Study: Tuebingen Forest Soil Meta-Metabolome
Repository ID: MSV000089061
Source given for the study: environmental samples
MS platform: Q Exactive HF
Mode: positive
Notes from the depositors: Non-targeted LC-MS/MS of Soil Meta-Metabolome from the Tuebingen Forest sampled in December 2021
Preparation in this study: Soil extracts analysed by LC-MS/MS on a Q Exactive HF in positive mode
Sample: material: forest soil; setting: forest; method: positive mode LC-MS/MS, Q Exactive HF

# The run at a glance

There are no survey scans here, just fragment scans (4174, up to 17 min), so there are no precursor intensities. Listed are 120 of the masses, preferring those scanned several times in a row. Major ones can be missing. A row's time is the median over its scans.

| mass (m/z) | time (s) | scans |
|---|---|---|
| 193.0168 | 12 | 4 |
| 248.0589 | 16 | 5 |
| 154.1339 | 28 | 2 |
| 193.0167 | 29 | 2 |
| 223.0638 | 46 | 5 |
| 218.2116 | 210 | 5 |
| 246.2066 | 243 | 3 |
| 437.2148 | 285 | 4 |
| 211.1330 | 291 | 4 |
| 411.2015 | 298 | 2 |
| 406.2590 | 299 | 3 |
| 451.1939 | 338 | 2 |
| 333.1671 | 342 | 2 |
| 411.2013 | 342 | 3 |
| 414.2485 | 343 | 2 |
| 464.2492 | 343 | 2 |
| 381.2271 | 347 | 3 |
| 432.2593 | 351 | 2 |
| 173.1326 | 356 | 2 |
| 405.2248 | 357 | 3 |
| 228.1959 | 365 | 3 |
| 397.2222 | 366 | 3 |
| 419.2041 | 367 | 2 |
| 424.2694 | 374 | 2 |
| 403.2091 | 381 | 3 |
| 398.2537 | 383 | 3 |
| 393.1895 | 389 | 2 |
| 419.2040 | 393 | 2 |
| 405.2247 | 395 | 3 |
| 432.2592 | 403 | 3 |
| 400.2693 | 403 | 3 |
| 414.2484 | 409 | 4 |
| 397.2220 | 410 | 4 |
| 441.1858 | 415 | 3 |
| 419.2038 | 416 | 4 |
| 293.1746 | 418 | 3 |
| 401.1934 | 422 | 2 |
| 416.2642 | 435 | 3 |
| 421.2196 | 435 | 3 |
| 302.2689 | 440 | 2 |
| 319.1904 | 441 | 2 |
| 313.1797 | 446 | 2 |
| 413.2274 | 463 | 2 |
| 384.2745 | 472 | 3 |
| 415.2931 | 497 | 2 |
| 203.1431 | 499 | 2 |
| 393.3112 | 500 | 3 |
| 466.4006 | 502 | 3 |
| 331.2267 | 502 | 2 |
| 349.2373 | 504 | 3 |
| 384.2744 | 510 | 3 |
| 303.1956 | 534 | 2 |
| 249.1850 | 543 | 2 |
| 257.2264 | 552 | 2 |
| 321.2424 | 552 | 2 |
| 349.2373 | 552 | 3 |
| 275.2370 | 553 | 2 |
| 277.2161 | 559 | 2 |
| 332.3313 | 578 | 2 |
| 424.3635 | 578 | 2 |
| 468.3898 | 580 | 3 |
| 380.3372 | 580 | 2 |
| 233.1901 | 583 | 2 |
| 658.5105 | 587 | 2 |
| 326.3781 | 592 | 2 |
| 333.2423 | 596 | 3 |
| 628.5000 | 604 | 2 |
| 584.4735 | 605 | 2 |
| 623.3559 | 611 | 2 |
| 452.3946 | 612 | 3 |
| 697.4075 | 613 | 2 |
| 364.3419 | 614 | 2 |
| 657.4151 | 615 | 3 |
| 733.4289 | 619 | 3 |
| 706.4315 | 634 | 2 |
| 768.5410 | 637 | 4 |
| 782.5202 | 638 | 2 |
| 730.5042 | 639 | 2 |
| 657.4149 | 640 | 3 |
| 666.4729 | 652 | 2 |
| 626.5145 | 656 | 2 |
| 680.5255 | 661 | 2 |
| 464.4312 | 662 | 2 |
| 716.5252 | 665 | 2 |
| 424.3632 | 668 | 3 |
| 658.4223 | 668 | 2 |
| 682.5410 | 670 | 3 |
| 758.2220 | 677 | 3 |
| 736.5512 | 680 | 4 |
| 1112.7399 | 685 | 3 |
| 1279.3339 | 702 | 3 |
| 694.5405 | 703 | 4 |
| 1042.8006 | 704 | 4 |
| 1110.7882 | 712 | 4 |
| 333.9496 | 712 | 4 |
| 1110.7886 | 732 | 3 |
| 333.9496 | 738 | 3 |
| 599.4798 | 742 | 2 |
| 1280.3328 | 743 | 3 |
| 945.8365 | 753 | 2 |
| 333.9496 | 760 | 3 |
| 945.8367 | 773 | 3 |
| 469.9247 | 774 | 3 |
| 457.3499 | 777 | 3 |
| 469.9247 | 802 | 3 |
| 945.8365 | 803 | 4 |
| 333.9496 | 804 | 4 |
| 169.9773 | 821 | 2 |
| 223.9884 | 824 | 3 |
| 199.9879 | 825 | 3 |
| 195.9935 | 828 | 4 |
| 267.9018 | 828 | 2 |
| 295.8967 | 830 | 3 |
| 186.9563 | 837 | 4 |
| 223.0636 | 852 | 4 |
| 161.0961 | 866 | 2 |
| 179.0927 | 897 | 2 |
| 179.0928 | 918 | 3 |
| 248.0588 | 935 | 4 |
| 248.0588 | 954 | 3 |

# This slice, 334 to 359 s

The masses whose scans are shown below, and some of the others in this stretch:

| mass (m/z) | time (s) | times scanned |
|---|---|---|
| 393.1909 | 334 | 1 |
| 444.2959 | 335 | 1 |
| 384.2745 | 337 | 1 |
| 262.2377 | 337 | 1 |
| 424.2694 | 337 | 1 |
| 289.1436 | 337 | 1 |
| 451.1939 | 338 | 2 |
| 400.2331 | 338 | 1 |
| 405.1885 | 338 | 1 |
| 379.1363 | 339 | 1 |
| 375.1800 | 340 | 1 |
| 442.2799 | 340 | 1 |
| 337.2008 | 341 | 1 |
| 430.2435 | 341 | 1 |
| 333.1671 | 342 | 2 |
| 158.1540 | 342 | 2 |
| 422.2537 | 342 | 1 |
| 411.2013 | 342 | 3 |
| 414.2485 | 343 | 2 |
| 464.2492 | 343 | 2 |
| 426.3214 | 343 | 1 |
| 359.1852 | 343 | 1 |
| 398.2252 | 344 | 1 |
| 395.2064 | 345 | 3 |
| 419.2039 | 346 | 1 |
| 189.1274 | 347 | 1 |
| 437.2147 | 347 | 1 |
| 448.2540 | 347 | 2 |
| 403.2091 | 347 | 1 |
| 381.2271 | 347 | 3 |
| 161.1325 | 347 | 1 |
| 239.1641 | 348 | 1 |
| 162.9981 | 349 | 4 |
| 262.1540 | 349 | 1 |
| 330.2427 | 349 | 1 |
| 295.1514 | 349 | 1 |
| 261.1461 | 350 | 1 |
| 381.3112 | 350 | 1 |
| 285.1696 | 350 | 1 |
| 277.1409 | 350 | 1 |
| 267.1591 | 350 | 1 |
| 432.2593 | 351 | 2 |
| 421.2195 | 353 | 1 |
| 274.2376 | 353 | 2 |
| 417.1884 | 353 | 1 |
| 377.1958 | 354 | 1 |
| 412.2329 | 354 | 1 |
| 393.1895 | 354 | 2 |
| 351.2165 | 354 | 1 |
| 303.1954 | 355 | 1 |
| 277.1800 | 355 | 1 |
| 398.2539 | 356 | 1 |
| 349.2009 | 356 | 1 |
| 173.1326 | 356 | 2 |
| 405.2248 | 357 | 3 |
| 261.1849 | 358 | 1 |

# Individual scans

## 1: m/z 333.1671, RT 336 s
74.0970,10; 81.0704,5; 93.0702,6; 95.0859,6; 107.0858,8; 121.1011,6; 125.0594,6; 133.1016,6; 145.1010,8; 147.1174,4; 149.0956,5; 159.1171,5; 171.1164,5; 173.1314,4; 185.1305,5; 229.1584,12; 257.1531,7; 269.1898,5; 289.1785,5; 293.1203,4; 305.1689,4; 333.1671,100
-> Tentative composition C17H26NaO5+. Confidence 0.64.
Peak assignments:
  333.1671: precursor
  289.1785: C16H26NaO3+
  229.1584: C16H21O+
  171.1164: C13H15+
  159.1171: C12H15+
  149.0956: C10H13O+
  147.1174: C11H15+
  145.1010: C11H13+
  125.0594: C7H9O2+
  107.0858: C8H11+
  95.0859: C7H11+
  93.0702: C7H9+
  81.0704: C6H9+

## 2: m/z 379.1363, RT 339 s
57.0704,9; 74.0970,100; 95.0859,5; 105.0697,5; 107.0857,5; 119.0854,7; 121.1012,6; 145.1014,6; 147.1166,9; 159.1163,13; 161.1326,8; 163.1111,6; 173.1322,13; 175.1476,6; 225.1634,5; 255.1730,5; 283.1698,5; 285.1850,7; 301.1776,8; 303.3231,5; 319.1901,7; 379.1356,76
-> By mass alone: 161.1326 C12H17+, 145.1014 C11H13+, 119.0854 C9H11+, 107.0857 C8H11+, 105.0697 C8H9+, 95.0859 C7H11+, 74.0970 C4H12N+, 57.0704 C4H9+. No formula scored well. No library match.

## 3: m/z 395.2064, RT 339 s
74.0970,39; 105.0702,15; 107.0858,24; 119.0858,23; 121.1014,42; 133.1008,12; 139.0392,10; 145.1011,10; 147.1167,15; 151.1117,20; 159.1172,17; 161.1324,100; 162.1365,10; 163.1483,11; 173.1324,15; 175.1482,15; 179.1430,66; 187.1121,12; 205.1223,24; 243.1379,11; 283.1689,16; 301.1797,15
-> Likely formula C21H30O7 ([M+H]+, ion C21H31O7+). Confidence 0.87.
Peak assignments:
  301.1797: C19H25O3+
  283.1689: C19H23O2+
  243.1379: C16H19O2+
  205.1223: C13H17O2+
  187.1121: C13H15O+
  179.1430: C12H19O+
  175.1482: C13H19+
  173.1324: C13H17+
  163.1483: C12H19+
  161.1324: C12H17+
  159.1172: C12H15+
  151.1117: C10H15O+
  147.1167: C11H15+
  145.1011: C11H13+
  139.0392: C7H7O3+
  119.0858: C9H11+
  107.0858: C8H11+
  105.0702: C8H9+
Chance of each structure for C21H30O7 [M+H]+:
  C=CC1(C)CC(=O)C2(O)C(C)(O1)C1OC(=O)OC1C1C(C)(C)CCC(O)C12C: 10%
  C=CC1(C)CC(=O)C23OC(=O)OC4CCC(C)(C)C(C(O)C(O)C2(C)O1)C43C: 6%
  none of these: 84%

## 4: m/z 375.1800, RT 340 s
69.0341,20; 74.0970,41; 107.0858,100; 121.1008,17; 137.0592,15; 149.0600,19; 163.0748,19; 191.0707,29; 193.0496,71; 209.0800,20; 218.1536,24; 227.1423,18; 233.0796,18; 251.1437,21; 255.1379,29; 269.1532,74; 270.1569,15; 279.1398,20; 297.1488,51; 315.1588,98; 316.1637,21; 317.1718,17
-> Likely formula C21H26O6 ([M+H]+, ion C21H27O6+). Confidence 0.91.
Peak assignments:
  315.1588: C19H23O4+
  297.1488: C19H21O3+
  269.1532: C18H21O2+
  255.1379: C17H19O2+
  251.1437: C18H19O+
  193.0496: C10H9O4+
  191.0707: C11H11O3+
  163.0748: C10H11O2+
  149.0600: C9H9O2+
  137.0592: C8H9O2+
  107.0858: C8H11+
  69.0341: C4H5O+

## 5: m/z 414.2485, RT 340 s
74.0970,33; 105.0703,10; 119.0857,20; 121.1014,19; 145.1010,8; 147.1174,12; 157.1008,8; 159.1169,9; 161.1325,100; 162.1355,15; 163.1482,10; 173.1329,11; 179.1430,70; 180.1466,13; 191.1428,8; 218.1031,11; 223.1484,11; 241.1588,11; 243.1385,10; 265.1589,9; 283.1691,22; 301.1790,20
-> Tentative composition C21H36NO7+. Confidence 0.81.
Peak assignments:
  283.1691: C19H23O2+
  265.1589: C19H21O+
  223.1484: C17H19+
  218.1031: C9H16NO5+
  191.1428: C13H19O+
  179.1430: C12H19O+
  173.1329: C13H17+
  163.1482: C12H19+
  161.1325: C12H17+
  159.1169: C12H15+
  157.1008: C12H13+
  147.1174: C11H15+
  145.1010: C11H13+
  119.0857: C9H11+
  105.0703: C8H9+

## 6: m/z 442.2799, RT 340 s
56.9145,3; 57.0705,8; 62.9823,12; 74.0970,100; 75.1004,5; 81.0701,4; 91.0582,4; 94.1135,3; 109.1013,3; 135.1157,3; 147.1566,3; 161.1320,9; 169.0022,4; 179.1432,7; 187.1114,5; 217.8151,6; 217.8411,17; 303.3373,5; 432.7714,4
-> Tentative composition C23H40NO7+. Confidence 0.81.
Peak assignments:
  187.1114: C13H15O+
  179.1432: C12H19O+
  161.1320: C12H17+
  74.0970: C4H12N+
  57.0705: C4H9+

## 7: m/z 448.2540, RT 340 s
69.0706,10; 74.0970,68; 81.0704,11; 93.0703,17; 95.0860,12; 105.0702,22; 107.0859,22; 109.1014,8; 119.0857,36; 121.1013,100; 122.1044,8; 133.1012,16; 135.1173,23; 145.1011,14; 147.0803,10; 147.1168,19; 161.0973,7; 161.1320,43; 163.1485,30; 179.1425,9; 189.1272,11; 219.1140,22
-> Tentative composition C21H38NO9+. Confidence 0.64.
Peak assignments:
  189.1272: C13H17O+
  179.1425: C12H19O+
  163.1485: C12H19+
  161.1320: C12H17+
  161.0973: C11H13O+
  147.1168: C11H15+
  147.0803: C10H11O+
  145.1011: C11H13+
  135.1173: C10H15+
  119.0857: C9H11+
  109.1014: C8H13+
  107.0859: C8H11+
  105.0702: C8H9+
  95.0860: C7H11+
  93.0703: C7H9+
  81.0704: C6H9+
  69.0706: C5H9+

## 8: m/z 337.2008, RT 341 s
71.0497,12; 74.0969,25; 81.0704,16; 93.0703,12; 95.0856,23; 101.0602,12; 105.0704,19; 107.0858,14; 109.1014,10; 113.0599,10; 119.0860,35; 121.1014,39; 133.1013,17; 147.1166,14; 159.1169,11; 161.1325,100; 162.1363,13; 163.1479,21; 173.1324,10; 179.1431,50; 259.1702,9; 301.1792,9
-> Tentative composition C19H29O5+. Confidence 0.89.
Peak assignments:
  259.1702: C17H23O2+
  179.1431: C12H19O+
  173.1324: C13H17+
  163.1479: C12H19+
  161.1325: C12H17+
  159.1169: C12H15+
  147.1166: C11H15+
  119.0860: C9H11+
  113.0599: C6H9O2+
  109.1014: C8H13+
  107.0858: C8H11+
  105.0704: C8H9+
  101.0602: C5H9O2+
  95.0856: C7H11+
  93.0703: C7H9+
  81.0704: C6H9+
  71.0497: C4H7O+

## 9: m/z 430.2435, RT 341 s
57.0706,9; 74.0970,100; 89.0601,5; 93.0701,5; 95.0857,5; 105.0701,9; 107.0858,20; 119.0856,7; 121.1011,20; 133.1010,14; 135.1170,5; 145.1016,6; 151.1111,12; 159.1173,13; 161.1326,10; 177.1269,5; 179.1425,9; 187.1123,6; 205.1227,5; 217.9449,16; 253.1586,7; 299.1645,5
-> Tentative composition C21H36NO8+. Confidence 0.78.
Peak assignments:
  299.1645: C19H23O3+
  253.1586: C18H21O+
  205.1227: C13H17O2+
  187.1123: C13H15O+
  179.1425: C12H19O+
  177.1269: C12H17O+
  161.1326: C12H17+
  159.1173: C12H15+
  151.1111: C10H15O+
  145.1016: C11H13+
  135.1170: C10H15+
  119.0856: C9H11+
  107.0858: C8H11+
  105.0701: C8H9+
  95.0857: C7H11+
  93.0701: C7H9+
  89.0601: C4H9O2+
  57.0706: C4H9+

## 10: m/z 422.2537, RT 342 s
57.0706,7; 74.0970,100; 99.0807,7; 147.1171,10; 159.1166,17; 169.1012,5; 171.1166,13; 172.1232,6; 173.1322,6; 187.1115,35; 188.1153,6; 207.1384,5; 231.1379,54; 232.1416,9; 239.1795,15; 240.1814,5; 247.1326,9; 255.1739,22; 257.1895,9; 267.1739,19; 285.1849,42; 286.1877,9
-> Tentative composition C23H36NO6+. Confidence 0.87.
Peak assignments:
  285.1849: C19H25O2+
  255.1739: C18H23O+
  247.1326: C15H19O3+
  239.1795: C18H23+
  231.1379: C15H19O2+
  207.1384: C13H19O2+
  187.1115: C13H15O+
  173.1322: C13H17+
  171.1166: C13H15+
  169.1012: C13H13+
  159.1166: C12H15+
  147.1171: C11H15+
  99.0807: C6H11O+
  57.0706: C4H9+

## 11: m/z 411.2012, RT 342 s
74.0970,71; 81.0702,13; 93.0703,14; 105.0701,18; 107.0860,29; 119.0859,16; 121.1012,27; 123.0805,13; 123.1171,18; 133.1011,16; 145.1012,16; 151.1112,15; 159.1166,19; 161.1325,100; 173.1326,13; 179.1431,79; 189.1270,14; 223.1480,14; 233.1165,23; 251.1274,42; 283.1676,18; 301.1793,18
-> Likely formula C21H30O8 ([M+H]+, ion C21H31O8+). Confidence 0.82.
Peak assignments:
  251.1274: C14H19O4+
  223.1480: C17H19+
  189.1270: C13H17O+
  179.1431: C12H19O+
  173.1326: C13H17+
  161.1325: C12H17+
  159.1166: C12H15+
  151.1112: C10H15O+
  145.1012: C11H13+
  123.1171: C9H15+
  123.0805: C8H11O+
  119.0859: C9H11+
  107.0860: C8H11+
  105.0701: C8H9+
  93.0703: C7H9+
  81.0702: C6H9+

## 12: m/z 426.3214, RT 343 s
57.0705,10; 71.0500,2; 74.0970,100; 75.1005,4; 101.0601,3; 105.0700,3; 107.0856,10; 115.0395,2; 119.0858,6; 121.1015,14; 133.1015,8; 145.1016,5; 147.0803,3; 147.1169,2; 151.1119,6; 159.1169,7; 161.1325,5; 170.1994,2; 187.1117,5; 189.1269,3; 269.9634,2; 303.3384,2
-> The ion is C24H44NO5+. Confidence 0.99.
Peak assignments:
  187.1117: C13H15O+
  161.1325: C12H17+
  159.1169: C12H15+
  151.1119: C10H15O+
  145.1016: C11H13+
  119.0858: C9H11+
  107.0856: C8H11+
  57.0705: C4H9+

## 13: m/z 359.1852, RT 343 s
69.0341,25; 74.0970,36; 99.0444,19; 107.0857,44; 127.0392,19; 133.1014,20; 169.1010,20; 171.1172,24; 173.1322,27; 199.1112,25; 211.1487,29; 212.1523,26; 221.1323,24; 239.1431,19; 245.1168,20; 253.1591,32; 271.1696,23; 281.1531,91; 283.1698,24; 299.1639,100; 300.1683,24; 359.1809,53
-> Mass differences fit C2H4O2 to 299.1639. By mass alone: 171.1172 C13H15+, 169.1010 C13H13+, 127.0392 C6H7O3+, 107.0857 C8H11+, 99.0444 C5H7O2+, 74.0970 C4H12N+, 69.0341 C4H5O+. No formula scored well. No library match.

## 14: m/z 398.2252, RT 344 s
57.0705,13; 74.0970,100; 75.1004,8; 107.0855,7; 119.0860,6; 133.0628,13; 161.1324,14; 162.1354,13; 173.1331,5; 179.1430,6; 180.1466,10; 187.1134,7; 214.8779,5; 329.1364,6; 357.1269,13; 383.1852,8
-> Tentative composition C21H33O7+. What was isolated is the M+1 isotope of that ion.

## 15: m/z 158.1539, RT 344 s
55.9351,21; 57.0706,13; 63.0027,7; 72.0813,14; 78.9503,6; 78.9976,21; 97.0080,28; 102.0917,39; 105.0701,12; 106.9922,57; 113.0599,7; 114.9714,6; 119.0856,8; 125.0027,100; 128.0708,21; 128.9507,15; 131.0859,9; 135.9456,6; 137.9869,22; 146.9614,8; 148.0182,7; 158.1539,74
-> Tentative composition C9H20NO+. Much of the strong signal is not assigned to this ion.

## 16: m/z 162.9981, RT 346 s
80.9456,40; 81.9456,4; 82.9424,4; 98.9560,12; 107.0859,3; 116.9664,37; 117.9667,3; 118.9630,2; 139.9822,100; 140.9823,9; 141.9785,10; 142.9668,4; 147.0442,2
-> Likely inorganic or metal-containing ion. Confidence 0.80.

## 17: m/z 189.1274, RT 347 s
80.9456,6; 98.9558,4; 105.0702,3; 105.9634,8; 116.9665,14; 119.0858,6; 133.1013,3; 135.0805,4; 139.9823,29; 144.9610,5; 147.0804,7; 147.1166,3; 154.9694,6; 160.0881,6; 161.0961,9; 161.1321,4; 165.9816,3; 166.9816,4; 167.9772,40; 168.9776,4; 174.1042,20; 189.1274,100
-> Tentative composition C13H17O+.

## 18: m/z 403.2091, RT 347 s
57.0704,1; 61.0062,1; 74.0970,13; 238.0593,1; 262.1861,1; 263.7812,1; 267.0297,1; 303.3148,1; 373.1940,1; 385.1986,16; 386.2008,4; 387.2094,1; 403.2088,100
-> Tentative composition C21H32NaO6+.

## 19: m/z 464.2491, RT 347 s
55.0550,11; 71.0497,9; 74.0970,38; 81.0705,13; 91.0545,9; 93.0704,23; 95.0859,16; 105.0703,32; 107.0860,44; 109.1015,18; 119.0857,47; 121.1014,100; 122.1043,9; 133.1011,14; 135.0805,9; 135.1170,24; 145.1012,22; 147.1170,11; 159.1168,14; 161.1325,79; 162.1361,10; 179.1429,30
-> Tentative composition C21H38NO10+. Confidence 0.79.
Peak assignments:
  179.1429: C12H19O+
  161.1325: C12H17+
  159.1168: C12H15+
  147.1170: C11H15+
  145.1012: C11H13+
  135.1170: C10H15+
  135.0805: C9H11O+
  119.0857: C9H11+
  109.1015: C8H13+
  107.0860: C8H11+
  105.0703: C8H9+
  95.0859: C7H11+
  93.0704: C7H9+
  91.0545: C7H7+
  81.0705: C6H9+
  71.0497: C4H7O+
  55.0550: C4H7+

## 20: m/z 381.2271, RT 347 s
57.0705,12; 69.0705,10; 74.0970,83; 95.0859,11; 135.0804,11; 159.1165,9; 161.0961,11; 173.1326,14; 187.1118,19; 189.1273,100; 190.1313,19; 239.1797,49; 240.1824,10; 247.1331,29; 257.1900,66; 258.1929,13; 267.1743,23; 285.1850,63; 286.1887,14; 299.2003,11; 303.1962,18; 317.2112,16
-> Likely formula C21H32O6 ([M+H]+, ion C21H33O6+). Confidence 0.78.
Peak assignments:
  317.2112: C20H29O3+
  303.1962: C19H27O3+
  299.2003: C20H27O2+
  285.1850: C19H25O2+
  267.1743: C19H23O+
  257.1900: C18H25O+
  247.1331: C15H19O3+
  239.1797: C18H23+
  189.1273: C13H17O+
  187.1118: C13H15O+
  173.1326: C13H17+
  161.0961: C11H13O+
  159.1165: C12H15+
  135.0804: C9H11O+
  95.0859: C7H11+
  69.0705: C5H9+
  57.0705: C4H9+

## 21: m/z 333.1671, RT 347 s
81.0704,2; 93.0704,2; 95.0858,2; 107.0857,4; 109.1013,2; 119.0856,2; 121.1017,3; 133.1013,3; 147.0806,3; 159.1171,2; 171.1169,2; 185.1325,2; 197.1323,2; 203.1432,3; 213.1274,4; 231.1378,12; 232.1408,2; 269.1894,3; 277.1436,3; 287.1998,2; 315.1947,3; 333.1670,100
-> By mass alone: 171.1169 C13H15+, 159.1171 C12H15+, 119.0856 C9H11+, 109.1013 C8H13+, 107.0857 C8H11+, 95.0858 C7H11+, 93.0704 C7H9+, 81.0704 C6H9+. No formula scored well. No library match.

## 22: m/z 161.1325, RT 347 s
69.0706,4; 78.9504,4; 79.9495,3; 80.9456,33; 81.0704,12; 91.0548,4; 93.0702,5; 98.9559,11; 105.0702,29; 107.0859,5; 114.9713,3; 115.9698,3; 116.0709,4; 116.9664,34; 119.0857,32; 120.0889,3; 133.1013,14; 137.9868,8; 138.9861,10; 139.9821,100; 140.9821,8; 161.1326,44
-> The ion is C12H17+. Much of the strong signal is not assigned to this ion.

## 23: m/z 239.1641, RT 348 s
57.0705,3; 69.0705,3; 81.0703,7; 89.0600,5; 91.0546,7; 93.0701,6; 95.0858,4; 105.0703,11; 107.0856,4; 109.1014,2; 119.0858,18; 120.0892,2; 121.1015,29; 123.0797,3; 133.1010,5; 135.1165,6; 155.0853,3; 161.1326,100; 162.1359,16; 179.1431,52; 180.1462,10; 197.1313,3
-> Likely formula C14H22O3 ([M+H]+, ion C14H23O3+). Confidence 0.91.
Peak assignments:
  179.1431: C12H19O+
  161.1326: C12H17+
  135.1165: C10H15+
  119.0858: C9H11+
  105.0703: C8H9+
  95.0858: C7H11+
  93.0701: C7H9+
  91.0546: C7H7+
  81.0703: C6H9+

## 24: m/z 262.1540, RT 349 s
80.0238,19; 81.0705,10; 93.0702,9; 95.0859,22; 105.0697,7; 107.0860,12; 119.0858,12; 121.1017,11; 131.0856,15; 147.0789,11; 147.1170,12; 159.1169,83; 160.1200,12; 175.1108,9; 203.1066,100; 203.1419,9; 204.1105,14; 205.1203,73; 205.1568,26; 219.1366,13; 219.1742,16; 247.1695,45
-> By mass alone: 159.1169 C12H15+, 147.1170 C11H15+, 131.0856 C10H11+, 119.0858 C9H11+, 107.0860 C8H11+, 105.0697 C8H9+, 95.0859 C7H11+, 93.0702 C7H9+, 81.0705 C6H9+. No formula scored well. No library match.

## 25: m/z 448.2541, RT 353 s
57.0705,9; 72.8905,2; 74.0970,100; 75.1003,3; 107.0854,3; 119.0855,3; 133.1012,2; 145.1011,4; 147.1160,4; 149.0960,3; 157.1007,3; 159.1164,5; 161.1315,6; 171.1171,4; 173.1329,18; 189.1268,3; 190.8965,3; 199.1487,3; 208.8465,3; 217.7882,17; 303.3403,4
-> Tentative composition C21H38NO9+. Another ion of the same compound would help confirm this. Confidence 0.71.
Peak assignments:
  173.1329: C13H17+
  159.1164: C12H15+
  145.1011: C11H13+
  74.0970: C4H12N+
  57.0705: C4H9+

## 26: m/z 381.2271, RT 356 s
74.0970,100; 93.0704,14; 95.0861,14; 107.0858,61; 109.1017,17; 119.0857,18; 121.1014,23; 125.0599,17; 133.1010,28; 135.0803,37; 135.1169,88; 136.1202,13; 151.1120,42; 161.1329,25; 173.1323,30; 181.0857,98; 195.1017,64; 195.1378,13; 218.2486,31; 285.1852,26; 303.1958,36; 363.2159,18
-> Likely formula C21H32O6 ([M+H]+, ion C21H33O6+). Confidence 0.95.
Peak assignments:
  303.1958: C19H27O3+
  285.1852: C19H25O2+
  195.1378: C12H19O2+
  195.1017: C11H15O3+
  181.0857: C10H13O3+
  173.1323: C13H17+
  161.1329: C12H17+
  151.1120: C10H15O+
  135.1169: C10H15+
  135.0803: C9H11O+
  125.0599: C7H9O2+
  119.0857: C9H11+
  109.1017: C8H13+
  107.0858: C8H11+
  95.0861: C7H11+
  93.0704: C7H9+

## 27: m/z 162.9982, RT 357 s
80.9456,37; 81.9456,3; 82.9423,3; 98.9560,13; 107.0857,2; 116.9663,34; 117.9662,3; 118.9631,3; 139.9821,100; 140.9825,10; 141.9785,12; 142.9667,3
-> Likely inorganic or metal-containing ion. Confidence 0.80.

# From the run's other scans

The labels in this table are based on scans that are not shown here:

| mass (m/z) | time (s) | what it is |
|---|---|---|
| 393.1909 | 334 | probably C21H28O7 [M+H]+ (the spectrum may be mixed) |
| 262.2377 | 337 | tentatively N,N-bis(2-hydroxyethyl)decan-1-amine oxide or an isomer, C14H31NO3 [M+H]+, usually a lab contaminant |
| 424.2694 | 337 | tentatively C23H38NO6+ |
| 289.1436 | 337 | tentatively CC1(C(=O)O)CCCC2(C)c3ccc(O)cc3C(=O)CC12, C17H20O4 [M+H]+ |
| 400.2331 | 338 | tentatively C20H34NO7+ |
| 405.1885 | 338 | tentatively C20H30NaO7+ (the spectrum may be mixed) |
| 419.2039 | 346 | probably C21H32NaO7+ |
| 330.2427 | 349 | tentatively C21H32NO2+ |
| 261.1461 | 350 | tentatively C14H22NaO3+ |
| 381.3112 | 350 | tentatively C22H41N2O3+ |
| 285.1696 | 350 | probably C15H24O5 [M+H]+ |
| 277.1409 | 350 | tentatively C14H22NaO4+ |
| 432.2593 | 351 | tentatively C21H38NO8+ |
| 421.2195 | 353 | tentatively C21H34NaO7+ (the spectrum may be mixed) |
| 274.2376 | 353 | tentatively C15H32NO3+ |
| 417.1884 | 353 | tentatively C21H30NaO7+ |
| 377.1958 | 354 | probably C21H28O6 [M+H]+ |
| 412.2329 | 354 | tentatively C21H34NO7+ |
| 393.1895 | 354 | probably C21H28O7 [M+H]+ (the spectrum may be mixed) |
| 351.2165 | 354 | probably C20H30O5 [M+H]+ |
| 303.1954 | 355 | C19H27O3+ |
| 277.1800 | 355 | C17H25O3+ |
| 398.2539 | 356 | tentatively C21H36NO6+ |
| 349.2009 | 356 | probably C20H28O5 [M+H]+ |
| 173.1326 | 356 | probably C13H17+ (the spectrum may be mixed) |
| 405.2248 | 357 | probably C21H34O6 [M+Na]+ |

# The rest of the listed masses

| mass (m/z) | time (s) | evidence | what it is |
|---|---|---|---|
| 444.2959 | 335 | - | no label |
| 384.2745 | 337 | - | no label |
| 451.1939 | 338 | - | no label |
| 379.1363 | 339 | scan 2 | no label |
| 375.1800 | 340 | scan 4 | probably C21H26O6 [M+H]+ |
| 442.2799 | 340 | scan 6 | tentatively C23H40NO7+ |
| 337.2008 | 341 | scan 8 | tentatively C19H29O5+ |
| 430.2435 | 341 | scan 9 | tentatively C21H36NO8+ |
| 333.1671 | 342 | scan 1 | tentatively C17H26NaO5+ |
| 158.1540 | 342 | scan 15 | tentatively C9H20NO+ (the spectrum may be mixed) |
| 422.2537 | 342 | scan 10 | tentatively C23H36NO6+ |
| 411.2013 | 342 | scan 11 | probably C21H30O8 [M+H]+ |
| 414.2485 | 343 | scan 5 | tentatively C21H36NO7+ |
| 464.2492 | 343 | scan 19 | tentatively C21H38NO10+ |
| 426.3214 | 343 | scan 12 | C24H44NO5+ |
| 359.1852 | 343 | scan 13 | no label |
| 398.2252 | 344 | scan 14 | perhaps an isotope peak of C21H33O7+ |
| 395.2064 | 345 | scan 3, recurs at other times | probably C21H30O7 [M+H]+ (perhaps background, or a peak's tail) |
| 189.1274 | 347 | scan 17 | tentatively C13H17O+ |
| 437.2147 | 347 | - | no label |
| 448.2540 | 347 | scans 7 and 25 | tentatively C21H38NO9+ |
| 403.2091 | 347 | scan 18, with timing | probably [M+Na]+ of the molecule that gives 381.2271 (C21H32O6) |
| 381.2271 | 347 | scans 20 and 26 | probably C21H32O6 [M+H]+ |
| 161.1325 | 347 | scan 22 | probably C12H17+ (the spectrum may be mixed) |
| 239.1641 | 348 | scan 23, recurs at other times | probably C14H22O3 [M+H]+ (perhaps background, or a peak's tail) |
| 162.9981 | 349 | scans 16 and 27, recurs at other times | probably an inorganic or metal-containing ion (perhaps background, or a peak's tail) |
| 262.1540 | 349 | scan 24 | no label |
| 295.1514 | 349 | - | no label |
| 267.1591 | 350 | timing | probably [M+H-H2O]+ of the molecule that gives 285.1696 (C15H24O5) |
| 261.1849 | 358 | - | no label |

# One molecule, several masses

- At 347 s, 2 masses probably come from one molecule, C21H32O6: 381.2271 [M+H]+ and 403.2091 [M+Na]+.
- At 350 s, 2 masses probably come from one molecule, C15H24O5: 285.1696 [M+H]+ and 267.1591 [M+H-H2O]+.